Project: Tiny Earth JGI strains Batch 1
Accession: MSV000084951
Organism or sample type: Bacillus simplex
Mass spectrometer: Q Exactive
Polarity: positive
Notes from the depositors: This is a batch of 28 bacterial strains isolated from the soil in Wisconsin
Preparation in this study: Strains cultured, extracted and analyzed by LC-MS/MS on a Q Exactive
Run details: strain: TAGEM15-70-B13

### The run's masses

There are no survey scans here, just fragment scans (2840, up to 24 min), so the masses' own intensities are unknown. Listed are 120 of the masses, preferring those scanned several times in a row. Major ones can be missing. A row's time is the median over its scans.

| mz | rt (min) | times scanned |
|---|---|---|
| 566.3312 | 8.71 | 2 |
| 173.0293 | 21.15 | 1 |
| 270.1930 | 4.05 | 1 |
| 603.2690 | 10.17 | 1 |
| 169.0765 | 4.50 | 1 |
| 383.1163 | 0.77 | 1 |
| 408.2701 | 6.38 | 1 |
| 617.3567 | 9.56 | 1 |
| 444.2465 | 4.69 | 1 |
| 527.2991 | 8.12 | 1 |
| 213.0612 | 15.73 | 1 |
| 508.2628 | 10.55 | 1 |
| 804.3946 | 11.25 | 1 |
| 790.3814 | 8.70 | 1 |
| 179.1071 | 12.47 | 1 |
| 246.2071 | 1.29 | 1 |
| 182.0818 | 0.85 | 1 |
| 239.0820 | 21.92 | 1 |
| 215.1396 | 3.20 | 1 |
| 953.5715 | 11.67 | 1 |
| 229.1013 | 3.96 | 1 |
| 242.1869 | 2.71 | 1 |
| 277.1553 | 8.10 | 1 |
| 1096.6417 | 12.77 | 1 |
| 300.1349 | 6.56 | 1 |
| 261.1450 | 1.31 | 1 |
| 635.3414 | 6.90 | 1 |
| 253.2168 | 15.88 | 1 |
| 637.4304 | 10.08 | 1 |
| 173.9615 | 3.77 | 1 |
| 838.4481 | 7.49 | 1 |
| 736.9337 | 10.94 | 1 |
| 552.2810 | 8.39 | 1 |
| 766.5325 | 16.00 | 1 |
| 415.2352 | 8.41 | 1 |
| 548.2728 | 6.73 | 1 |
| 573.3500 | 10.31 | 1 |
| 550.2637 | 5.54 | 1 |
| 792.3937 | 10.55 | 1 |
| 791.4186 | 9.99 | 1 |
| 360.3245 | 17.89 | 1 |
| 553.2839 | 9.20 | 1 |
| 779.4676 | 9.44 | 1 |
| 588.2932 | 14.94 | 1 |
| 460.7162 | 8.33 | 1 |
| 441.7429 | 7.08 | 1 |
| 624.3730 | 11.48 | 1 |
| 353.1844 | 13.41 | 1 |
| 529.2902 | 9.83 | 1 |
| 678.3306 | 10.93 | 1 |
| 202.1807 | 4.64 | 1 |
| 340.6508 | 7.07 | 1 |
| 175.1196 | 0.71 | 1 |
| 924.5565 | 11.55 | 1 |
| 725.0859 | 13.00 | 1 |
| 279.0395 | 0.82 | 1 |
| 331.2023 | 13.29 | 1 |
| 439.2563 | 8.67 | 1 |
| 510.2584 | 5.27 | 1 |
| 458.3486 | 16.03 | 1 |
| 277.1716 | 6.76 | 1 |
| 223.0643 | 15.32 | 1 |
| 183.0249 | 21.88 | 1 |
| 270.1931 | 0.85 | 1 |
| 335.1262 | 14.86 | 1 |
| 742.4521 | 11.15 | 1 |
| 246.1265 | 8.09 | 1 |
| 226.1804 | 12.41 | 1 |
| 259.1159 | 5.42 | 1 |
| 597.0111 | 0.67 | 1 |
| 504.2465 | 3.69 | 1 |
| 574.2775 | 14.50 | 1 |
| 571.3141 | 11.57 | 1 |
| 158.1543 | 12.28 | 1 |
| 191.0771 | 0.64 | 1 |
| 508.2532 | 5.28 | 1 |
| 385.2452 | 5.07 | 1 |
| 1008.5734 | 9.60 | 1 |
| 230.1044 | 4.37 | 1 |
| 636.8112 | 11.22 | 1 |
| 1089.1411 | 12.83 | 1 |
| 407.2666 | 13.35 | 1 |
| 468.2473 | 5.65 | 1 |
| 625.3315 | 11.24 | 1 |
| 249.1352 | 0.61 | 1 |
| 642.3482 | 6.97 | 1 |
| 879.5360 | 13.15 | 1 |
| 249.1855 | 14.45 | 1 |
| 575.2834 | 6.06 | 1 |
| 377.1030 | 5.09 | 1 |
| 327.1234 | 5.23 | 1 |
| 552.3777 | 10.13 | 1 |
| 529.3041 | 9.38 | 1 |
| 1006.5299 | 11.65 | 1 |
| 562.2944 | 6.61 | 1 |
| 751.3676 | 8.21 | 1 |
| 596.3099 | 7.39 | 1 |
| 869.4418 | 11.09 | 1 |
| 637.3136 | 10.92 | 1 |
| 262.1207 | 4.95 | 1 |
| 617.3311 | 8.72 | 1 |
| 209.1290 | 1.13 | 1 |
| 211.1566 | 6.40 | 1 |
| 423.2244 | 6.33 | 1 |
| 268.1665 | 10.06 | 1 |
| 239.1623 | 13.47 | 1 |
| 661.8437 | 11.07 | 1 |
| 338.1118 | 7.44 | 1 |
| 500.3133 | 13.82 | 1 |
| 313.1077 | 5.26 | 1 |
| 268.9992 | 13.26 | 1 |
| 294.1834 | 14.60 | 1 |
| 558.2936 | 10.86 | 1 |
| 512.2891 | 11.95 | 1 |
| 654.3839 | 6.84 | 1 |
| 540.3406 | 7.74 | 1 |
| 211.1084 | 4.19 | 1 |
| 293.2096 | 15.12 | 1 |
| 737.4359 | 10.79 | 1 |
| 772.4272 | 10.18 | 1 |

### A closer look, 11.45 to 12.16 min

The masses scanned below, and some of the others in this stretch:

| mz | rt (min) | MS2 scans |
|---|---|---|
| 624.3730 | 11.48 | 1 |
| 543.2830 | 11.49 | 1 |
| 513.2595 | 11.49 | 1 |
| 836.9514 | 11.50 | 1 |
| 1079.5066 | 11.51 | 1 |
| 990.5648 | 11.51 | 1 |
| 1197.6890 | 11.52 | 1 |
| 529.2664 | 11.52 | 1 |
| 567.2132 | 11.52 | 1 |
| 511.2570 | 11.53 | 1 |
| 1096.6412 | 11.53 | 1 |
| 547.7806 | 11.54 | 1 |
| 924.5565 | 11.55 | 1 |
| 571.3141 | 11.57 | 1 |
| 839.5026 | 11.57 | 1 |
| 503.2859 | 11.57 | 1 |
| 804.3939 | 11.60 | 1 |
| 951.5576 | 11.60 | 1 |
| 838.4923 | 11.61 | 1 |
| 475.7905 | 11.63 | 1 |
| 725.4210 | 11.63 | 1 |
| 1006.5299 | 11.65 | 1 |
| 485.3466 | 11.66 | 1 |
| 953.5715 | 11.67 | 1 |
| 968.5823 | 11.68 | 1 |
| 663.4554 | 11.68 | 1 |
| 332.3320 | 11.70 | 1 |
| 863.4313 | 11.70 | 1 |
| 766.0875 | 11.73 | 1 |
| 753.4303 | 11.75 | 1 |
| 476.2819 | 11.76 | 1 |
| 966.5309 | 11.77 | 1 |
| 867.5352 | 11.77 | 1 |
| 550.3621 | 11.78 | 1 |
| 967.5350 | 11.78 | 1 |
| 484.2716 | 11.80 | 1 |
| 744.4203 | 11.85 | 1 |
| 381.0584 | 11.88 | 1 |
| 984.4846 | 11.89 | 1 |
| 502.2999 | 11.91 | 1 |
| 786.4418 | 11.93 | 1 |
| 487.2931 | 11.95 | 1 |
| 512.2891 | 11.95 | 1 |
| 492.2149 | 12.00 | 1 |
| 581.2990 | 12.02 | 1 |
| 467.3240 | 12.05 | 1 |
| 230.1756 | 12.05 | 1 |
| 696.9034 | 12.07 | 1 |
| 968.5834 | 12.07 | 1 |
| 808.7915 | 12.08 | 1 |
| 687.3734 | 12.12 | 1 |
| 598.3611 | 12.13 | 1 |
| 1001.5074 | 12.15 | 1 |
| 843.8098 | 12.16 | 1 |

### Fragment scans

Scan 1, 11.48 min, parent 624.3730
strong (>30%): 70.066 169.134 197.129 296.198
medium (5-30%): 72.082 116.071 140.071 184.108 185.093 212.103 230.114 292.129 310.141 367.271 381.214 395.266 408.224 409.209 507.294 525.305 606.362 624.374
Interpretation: Ion C29H50N7O8+, likely [M+H]+ of C29H49N7O8; structure open. Confidence 0.97.
Candidates for C29H49N7O8 [M+H]+, with the chance of each: CC(C)C1NC(=O)C(C(C)C)NC(=O)C(C(C)C)NC(=O)C2CCCN2C(=O)C(C(C)O)NC(=O)C(CCC(N)=O)NC1=O (in silico) (0.13); other (0.87)
Peak assignments: 70.066: C4H8N+; 72.082: C4H10N+; 116.071: C5H10NO2+; 140.071: C7H10NO2+; 169.134: C9H17N2O+; 184.108: C8H14N3O2+; 185.093: C8H13N2O3+; 197.129: C10H17N2O2+; 212.103: C9H14N3O3+; 230.114: C9H16N3O4+; 296.198: C15H26N3O3+; 310.141: C14H20N3O5+; 381.214: C18H29N4O5+; 408.224: C19H30N5O5+; 409.209: C19H29N4O6+; 507.294: C24H39N6O6+; 525.305: C24H41N6O7+ (loss of C5H9NO); 606.362: C29H48N7O7+ (loss of H2O); 624.374: C29H50N7O8+ (precursor)

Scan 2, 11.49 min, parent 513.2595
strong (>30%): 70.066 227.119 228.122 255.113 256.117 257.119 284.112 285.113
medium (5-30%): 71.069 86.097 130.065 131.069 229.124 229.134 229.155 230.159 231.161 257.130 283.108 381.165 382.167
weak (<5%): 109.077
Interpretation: Fragments with one fitting formula: 130.065 C9H8N+, 86.097 C5H12N+. Formula: undetermined. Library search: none.

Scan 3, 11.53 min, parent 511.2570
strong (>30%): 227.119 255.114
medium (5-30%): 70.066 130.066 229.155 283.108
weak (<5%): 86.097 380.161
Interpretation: Ion C27H35N4O6+, likely [M+H]+ of C27H34N4O6; structure open. Confidence 0.96.
Peak assignments: 70.066: C4H8N+; 130.066: C9H8N+; 227.119: C14H15N2O+; 229.155: C11H21N2O3+; 255.114: C15H15N2O2+; 283.108: C16H15N2O3+

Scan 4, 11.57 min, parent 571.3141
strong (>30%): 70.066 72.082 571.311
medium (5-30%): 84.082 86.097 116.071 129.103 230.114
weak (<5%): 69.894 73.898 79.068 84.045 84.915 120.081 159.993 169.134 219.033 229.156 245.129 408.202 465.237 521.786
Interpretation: Fragments with one fitting formula: 129.103 C6H13N2O+, 116.071 C5H10NO2+, 86.097 C5H12N+, 84.082 C5H10N+. Possible markers: 86.097 (leucine or isoleucine immonium). Formula: undetermined. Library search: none.

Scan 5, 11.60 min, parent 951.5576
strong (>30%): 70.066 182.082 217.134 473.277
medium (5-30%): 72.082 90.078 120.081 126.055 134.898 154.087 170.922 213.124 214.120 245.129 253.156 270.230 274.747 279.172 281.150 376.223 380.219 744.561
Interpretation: Composition C49H75N8O11+; not identified further. Another ion of the same compound would help confirm this. Confidence 0.93.
Peak assignments: 70.066: C4H8N+; 72.082: C4H10N+; 120.081: C8H10N+; 126.055: C6H8NO2+; 154.087: C8H12NO2+; 182.082: C9H12NO3+; 213.124: C10H17N2O3+; 214.120: C9H16N3O3+; 217.134: C13H17N2O+; 245.129: C14H17N2O2+; 253.156: C13H21N2O3+; 270.230: C13H28N5O+; 279.172: C15H23N2O3+; 281.150: C14H21N2O4+; 380.219: C19H30N3O5+

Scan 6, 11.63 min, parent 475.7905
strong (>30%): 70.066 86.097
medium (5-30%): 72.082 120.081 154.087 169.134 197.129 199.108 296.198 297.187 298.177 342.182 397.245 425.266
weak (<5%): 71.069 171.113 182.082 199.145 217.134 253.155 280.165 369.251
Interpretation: Fragments with one fitting formula: 169.134 C9H17N2O+, 154.087 C8H12NO2+, 120.081 C8H10N+, 86.097 C5H12N+. Possible markers: 86.097 (leucine or isoleucine immonium). Formula: undetermined. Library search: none.

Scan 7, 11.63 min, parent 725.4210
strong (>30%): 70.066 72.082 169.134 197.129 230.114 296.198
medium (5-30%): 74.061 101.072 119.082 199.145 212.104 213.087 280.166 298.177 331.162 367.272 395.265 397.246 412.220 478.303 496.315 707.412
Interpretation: Ion C33H57N8O10+, likely [M+H]+ of C33H56N8O10; structure open. Confidence 0.80. Likely class: Carboxylic acids and derivatives.
Peak assignments: 70.066: C4H8N+; 72.082: C4H10N+; 74.061: C3H8NO+; 101.072: C4H9N2O+; 119.082: C4H11N2O2+; 169.134: C9H17N2O+; 197.129: C10H17N2O2+; 199.145: C10H19N2O2+; 212.104: C9H14N3O3+; 213.087: C9H13N2O4+; 230.114: C9H16N3O4+; 280.166: C14H22N3O3+; 296.198: C15H26N3O3+; 298.177: C14H24N3O4+; 331.162: C13H23N4O6+; 367.272: C19H35N4O3+; 395.265: C19H39O8+; 707.412: C33H55N8O9+ (loss of H2O)

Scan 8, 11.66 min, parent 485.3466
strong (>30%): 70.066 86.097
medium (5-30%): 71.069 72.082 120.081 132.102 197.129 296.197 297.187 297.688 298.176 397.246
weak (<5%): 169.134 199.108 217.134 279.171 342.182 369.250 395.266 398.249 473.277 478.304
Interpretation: Fragments with one fitting formula: 132.102 C6H14NO2+, 120.081 C8H10N+, 86.097 C5H12N+. Possible markers: 86.097 (leucine or isoleucine immonium). Formula: undetermined. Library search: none.

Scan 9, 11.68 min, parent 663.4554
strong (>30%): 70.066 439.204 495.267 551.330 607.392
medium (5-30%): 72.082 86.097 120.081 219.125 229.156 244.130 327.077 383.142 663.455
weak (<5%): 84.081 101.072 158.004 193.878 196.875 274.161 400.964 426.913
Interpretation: Precursor loses C4H8 to 607.392. Fragments with one fitting formula: 120.081 C8H10N+, 86.097 C5H12N+. Possible markers: 120.081 (phenylalanine immonium), 86.097 (leucine or isoleucine immonium). Formula: undetermined. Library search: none.

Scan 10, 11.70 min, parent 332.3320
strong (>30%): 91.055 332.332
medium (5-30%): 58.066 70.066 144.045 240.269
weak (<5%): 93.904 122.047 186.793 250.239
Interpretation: Benzyl-dimethyl-tetradecylammonium, CCCCCCCCCCCCCC[N+](C)(C)Cc1ccccc1 or a close isomer (C23H42N, [M]+). Confidence 0.93. Likely class: Benzene and substituted derivatives.
Peak assignments: 58.066: C3H8N+; 70.066: C4H8N+; 91.055: C7H7+; 240.269: C16H34N+ (loss of C7H8); 332.332: C23H42N+ (precursor)

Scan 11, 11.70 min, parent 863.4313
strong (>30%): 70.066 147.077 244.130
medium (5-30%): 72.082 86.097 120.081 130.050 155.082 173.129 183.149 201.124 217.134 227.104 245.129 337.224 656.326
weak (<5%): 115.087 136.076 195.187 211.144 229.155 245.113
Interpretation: Fragments with one fitting formula: 173.129 C8H17N2O2+, 155.082 C7H11N2O2+, 147.077 C5H11N2O3+, 130.050 C5H8NO3+, 120.081 C8H10N+, 86.097 C5H12N+, 72.082 C4H10N+. Formula: undetermined. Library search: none.

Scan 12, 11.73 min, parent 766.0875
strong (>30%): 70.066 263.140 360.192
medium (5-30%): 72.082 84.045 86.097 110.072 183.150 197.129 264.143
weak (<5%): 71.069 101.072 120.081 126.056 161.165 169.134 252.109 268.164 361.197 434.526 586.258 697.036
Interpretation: Fragments with one fitting formula: 110.072 C5H8N3+, 86.097 C5H12N+, 84.045 C4H6NO+. Possible markers: 86.097 (leucine or isoleucine immonium). Formula: undetermined. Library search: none.

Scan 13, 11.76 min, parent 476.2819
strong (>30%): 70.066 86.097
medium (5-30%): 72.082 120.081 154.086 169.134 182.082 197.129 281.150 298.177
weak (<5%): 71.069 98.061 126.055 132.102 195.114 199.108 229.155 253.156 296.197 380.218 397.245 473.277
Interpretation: Fragments with one fitting formula: 169.134 C9H17N2O+, 154.086 C8H12NO2+, 120.081 C8H10N+, 86.097 C5H12N+. Possible markers: 120.081 (phenylalanine immonium), 86.097 (leucine or isoleucine immonium). Formula: undetermined. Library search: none.

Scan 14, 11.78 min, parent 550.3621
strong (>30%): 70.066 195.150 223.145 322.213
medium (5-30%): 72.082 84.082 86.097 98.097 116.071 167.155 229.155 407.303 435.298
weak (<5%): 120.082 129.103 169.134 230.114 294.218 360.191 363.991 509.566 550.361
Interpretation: Ion formula probably C28H48N5O6+. Confidence 0.61.
Peak assignments: 70.066: C4H8N+; 72.082: C4H10N+; 84.082: C5H10N+; 86.097: C5H12N+; 98.097: C6H12N+; 116.071: C5H10NO2+; 167.155: C10H19N2+; 195.150: C11H19N2O+; 223.145: C12H19N2O2+; 229.155: C11H21N2O3+; 322.213: C17H28N3O3+; 407.303: C22H39N4O3+; 435.298: C23H39N4O4+; 550.361: C28H48N5O6+ (precursor)

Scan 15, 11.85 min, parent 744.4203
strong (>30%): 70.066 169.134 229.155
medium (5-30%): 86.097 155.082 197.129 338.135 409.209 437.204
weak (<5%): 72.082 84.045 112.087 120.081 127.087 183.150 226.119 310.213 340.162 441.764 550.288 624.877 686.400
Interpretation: Ion formula probably C38H58N5O10+. Confidence 0.57.
Peak assignments: 70.066: C4H8N+; 86.097: C5H12N+; 155.082: C7H11N2O2+; 169.134: C9H17N2O+; 197.129: C10H17N2O2+; 229.155: C11H21N2O3+; 338.135: C15H20N3O6+; 437.204: C20H29N4O7+

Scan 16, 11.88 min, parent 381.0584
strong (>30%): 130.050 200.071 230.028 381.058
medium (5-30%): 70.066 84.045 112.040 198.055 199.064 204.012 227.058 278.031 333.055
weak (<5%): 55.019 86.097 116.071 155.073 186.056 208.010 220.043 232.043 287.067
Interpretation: Precursor loses CH4S to 333.055. Ranked ion formulas (unconfirmed): C16H17N2O5S2+ 0.78. If right, neutral C16H16N2O5S2, [M+H]+. Assuming C16H17N2O5S2+: assigned product ions: 333.055 C15H13N2O5S+, 278.031 C13H12NO2S2+, 230.028 C12H8NO2S+, 220.043 C11H10NO2S+, 204.012 C10H6NO2S+, 200.071 C12H10NO2+, 198.055 C12H8NO2+, 130.050 C5H8NO3+, 116.071 C5H10NO2+, 112.040 C5H6NO2+, 84.045 C4H6NO+, 70.066 C4H8N+. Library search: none.

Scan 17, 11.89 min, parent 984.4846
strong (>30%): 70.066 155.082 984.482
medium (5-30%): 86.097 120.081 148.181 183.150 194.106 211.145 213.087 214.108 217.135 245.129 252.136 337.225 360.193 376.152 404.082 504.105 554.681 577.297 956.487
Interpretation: Ion formula probably C50H66N9O12+. Another ion of the same compound would help confirm this. Confidence 0.72.
Peak assignments: 70.066: C4H8N+; 86.097: C5H12N+; 120.081: C8H10N+; 155.082: C7H11N2O2+; 183.150: C10H19N2O+; 211.145: C11H19N2O2+; 213.087: C9H13N2O4+; 214.108: C10H16NO4+; 217.135: C13H17N2O+; 245.129: C14H17N2O2+; 252.136: C12H18N3O3+; 337.225: C17H29N4O3+; 376.152: C18H22N3O6+; 984.482: C50H66N9O12+ (precursor)

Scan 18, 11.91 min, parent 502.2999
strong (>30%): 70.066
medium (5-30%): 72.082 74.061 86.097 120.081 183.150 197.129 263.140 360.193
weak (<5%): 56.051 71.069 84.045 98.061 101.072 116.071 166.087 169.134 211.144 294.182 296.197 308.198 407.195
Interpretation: Fragments with one fitting formula: 120.081 C8H10N+, 86.097 C5H12N+. Possible markers: 120.081 (phenylalanine immonium), 86.097 (leucine or isoleucine immonium). Formula: undetermined. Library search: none.

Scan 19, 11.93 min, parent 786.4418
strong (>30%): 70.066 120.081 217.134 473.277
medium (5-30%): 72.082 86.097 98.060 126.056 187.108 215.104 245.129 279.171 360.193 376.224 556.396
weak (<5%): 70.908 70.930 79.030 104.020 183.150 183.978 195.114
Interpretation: Fragments with one fitting formula: 126.056 C6H8NO2+, 120.081 C8H10N+, 98.060 C5H8NO+, 86.097 C5H12N+, 72.082 C4H10N+. Possible markers: 120.081 (phenylalanine immonium). Formula: undetermined. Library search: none.

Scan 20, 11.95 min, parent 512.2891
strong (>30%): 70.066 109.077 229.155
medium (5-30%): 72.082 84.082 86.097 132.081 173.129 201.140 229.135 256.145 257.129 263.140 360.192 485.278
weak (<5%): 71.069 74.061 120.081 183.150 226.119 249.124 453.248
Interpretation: Ion C27H38N5O5+, likely [M+H]+ of C27H37N5O5; structure open. Confidence 0.93.
Peak assignments: 70.066: C4H8N+; 72.082: C4H10N+; 84.082: C5H10N+; 86.097: C5H12N+; 109.077: C6H9N2+; 132.081: C9H10N+; 173.129: C8H17N2O2+; 201.140: C13H17N2+; 229.135: C14H17N2O+; 229.155: C11H21N2O3+; 256.145: C15H18N3O+; 257.129: C15H17N2O2+; 263.140: C14H19N2O3+; 360.192: C19H26N3O4+; 485.278: C26H37N4O5+ (loss of HCN)

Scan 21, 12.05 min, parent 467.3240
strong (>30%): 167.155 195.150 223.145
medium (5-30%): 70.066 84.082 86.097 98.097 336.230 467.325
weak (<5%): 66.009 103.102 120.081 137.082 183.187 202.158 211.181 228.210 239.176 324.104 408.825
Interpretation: Ranked ion formulas (unconfirmed): C24H43N4O5+ 0.71. If right, neutral C24H42N4O5, [M+H]+. Assuming C24H43N4O5+: assigned product ions: 336.230 C18H30N3O3+, 223.145 C12H19N2O2+, 195.150 C11H19N2O+, 167.155 C10H19N2+, 98.097 C6H12N+, 86.097 C5H12N+, 84.082 C5H10N+, 70.066 C4H8N+. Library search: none.

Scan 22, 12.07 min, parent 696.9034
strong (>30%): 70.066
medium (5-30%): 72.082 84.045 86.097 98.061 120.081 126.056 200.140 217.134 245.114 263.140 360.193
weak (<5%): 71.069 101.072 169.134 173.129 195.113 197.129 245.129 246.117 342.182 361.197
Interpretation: Fragments with one fitting formula: 126.056 C6H8NO2+, 120.081 C8H10N+, 98.061 C5H8NO+, 86.097 C5H12N+, 84.045 C4H6NO+. Possible markers: 86.097 (leucine or isoleucine immonium). Formula: undetermined. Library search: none.

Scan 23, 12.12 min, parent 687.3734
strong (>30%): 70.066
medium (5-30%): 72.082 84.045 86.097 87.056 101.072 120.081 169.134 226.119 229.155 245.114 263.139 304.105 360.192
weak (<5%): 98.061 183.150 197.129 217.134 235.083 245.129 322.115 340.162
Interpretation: Composition C34H51N6O9+; not identified further. Confidence 0.96.
Peak assignments: 70.066: C4H8N+; 72.082: C4H10N+; 84.045: C4H6NO+; 86.097: C5H12N+; 87.056: C3H7N2O+; 98.061: C5H8NO+; 101.072: C4H9N2O+; 120.081: C8H10N+; 169.134: C9H17N2O+; 183.150: C10H19N2O+; 197.129: C10H17N2O2+; 217.134: C13H17N2O+; 226.119: C10H16N3O3+; 229.155: C11H21N2O3+; 235.083: C10H11N4O3+; 245.114: C10H17N2O5+; 245.129: C14H17N2O2+; 263.139: C14H19N2O3+; 360.192: C19H26N3O4+

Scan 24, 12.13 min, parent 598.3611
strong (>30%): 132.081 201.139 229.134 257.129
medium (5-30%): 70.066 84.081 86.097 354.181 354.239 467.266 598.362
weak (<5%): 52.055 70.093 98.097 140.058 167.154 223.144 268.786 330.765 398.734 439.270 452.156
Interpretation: Ion C32H48N5O6+, likely [M+H]+ of C32H47N5O6; structure open. Confidence 0.76.
Peak assignments: 70.066: C4H8N+; 84.081: C5H10N+; 86.097: C5H12N+; 132.081: C9H10N+; 201.139: C13H17N2+; 229.134: C14H17N2O+; 257.129: C15H17N2O2+; 467.266: C26H35N4O4+; 598.362: C32H48N5O6+ (precursor)

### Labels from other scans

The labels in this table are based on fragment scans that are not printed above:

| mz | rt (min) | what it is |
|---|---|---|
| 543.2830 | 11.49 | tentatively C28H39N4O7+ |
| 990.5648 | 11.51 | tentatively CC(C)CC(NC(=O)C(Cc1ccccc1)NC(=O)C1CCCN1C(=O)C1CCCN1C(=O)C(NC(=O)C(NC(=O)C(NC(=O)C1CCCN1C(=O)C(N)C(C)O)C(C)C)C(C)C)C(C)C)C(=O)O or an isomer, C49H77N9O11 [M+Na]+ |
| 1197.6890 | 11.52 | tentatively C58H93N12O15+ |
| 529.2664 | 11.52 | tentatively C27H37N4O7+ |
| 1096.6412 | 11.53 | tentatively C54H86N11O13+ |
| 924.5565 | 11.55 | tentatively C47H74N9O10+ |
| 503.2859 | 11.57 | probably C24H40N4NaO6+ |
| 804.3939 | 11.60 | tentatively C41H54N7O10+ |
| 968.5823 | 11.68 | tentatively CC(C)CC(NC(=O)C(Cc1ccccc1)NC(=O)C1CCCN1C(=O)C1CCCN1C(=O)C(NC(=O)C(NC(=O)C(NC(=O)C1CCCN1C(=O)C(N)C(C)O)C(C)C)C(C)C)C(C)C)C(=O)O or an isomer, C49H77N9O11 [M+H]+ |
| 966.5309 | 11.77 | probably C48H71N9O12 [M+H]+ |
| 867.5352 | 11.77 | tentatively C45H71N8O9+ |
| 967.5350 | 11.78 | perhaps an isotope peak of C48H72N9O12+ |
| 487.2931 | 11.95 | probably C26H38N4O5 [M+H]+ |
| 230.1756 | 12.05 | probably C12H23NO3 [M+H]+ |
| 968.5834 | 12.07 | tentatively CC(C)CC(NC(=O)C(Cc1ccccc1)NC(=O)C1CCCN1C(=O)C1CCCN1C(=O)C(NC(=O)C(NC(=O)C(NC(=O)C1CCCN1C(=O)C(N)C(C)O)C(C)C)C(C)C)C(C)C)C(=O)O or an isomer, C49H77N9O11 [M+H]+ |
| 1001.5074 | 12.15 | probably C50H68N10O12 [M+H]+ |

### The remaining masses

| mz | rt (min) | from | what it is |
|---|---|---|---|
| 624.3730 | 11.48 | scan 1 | probably C29H49N7O8 [M+H]+ |
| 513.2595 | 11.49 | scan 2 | not assigned |
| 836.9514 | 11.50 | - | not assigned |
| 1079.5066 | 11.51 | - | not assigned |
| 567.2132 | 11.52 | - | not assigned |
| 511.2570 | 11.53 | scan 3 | probably C27H34N4O6 [M+H]+ |
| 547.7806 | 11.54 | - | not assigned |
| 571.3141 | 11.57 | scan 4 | not assigned |
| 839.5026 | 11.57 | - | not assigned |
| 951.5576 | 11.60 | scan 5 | probably C49H75N8O11+ |
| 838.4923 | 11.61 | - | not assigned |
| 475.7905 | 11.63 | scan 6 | not assigned |
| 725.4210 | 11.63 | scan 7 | probably C33H56N8O10 [M+H]+ |
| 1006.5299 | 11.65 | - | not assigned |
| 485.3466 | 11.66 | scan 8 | not assigned |
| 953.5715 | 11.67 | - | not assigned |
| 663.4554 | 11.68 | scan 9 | not assigned |
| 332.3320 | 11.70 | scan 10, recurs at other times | Benzyl-dimethyl-tetradecylammonium or an isomer, C23H42N [M]+, usually a lab contaminant (perhaps background, or a peak's tail) |
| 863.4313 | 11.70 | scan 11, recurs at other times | not assigned (perhaps background, or a peak's tail) |
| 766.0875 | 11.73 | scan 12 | not assigned |
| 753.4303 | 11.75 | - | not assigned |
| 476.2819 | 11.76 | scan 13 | not assigned |
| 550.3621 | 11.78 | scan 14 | tentatively C28H48N5O6+ |
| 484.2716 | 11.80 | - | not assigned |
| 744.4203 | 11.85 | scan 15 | tentatively C38H58N5O10+ |
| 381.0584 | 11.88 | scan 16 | not assigned |
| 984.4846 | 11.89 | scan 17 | tentatively C50H66N9O12+ |
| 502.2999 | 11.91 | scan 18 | not assigned |
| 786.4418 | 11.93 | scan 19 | not assigned |
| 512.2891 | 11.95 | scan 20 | probably C27H37N5O5 [M+H]+ |
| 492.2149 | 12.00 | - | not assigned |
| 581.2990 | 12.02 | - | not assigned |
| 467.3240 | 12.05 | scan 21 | not assigned |
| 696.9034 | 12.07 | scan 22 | not assigned |
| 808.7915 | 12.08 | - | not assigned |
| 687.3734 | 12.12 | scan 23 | C34H51N6O9+ |
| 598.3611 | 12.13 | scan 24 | probably C32H47N5O6 [M+H]+ |
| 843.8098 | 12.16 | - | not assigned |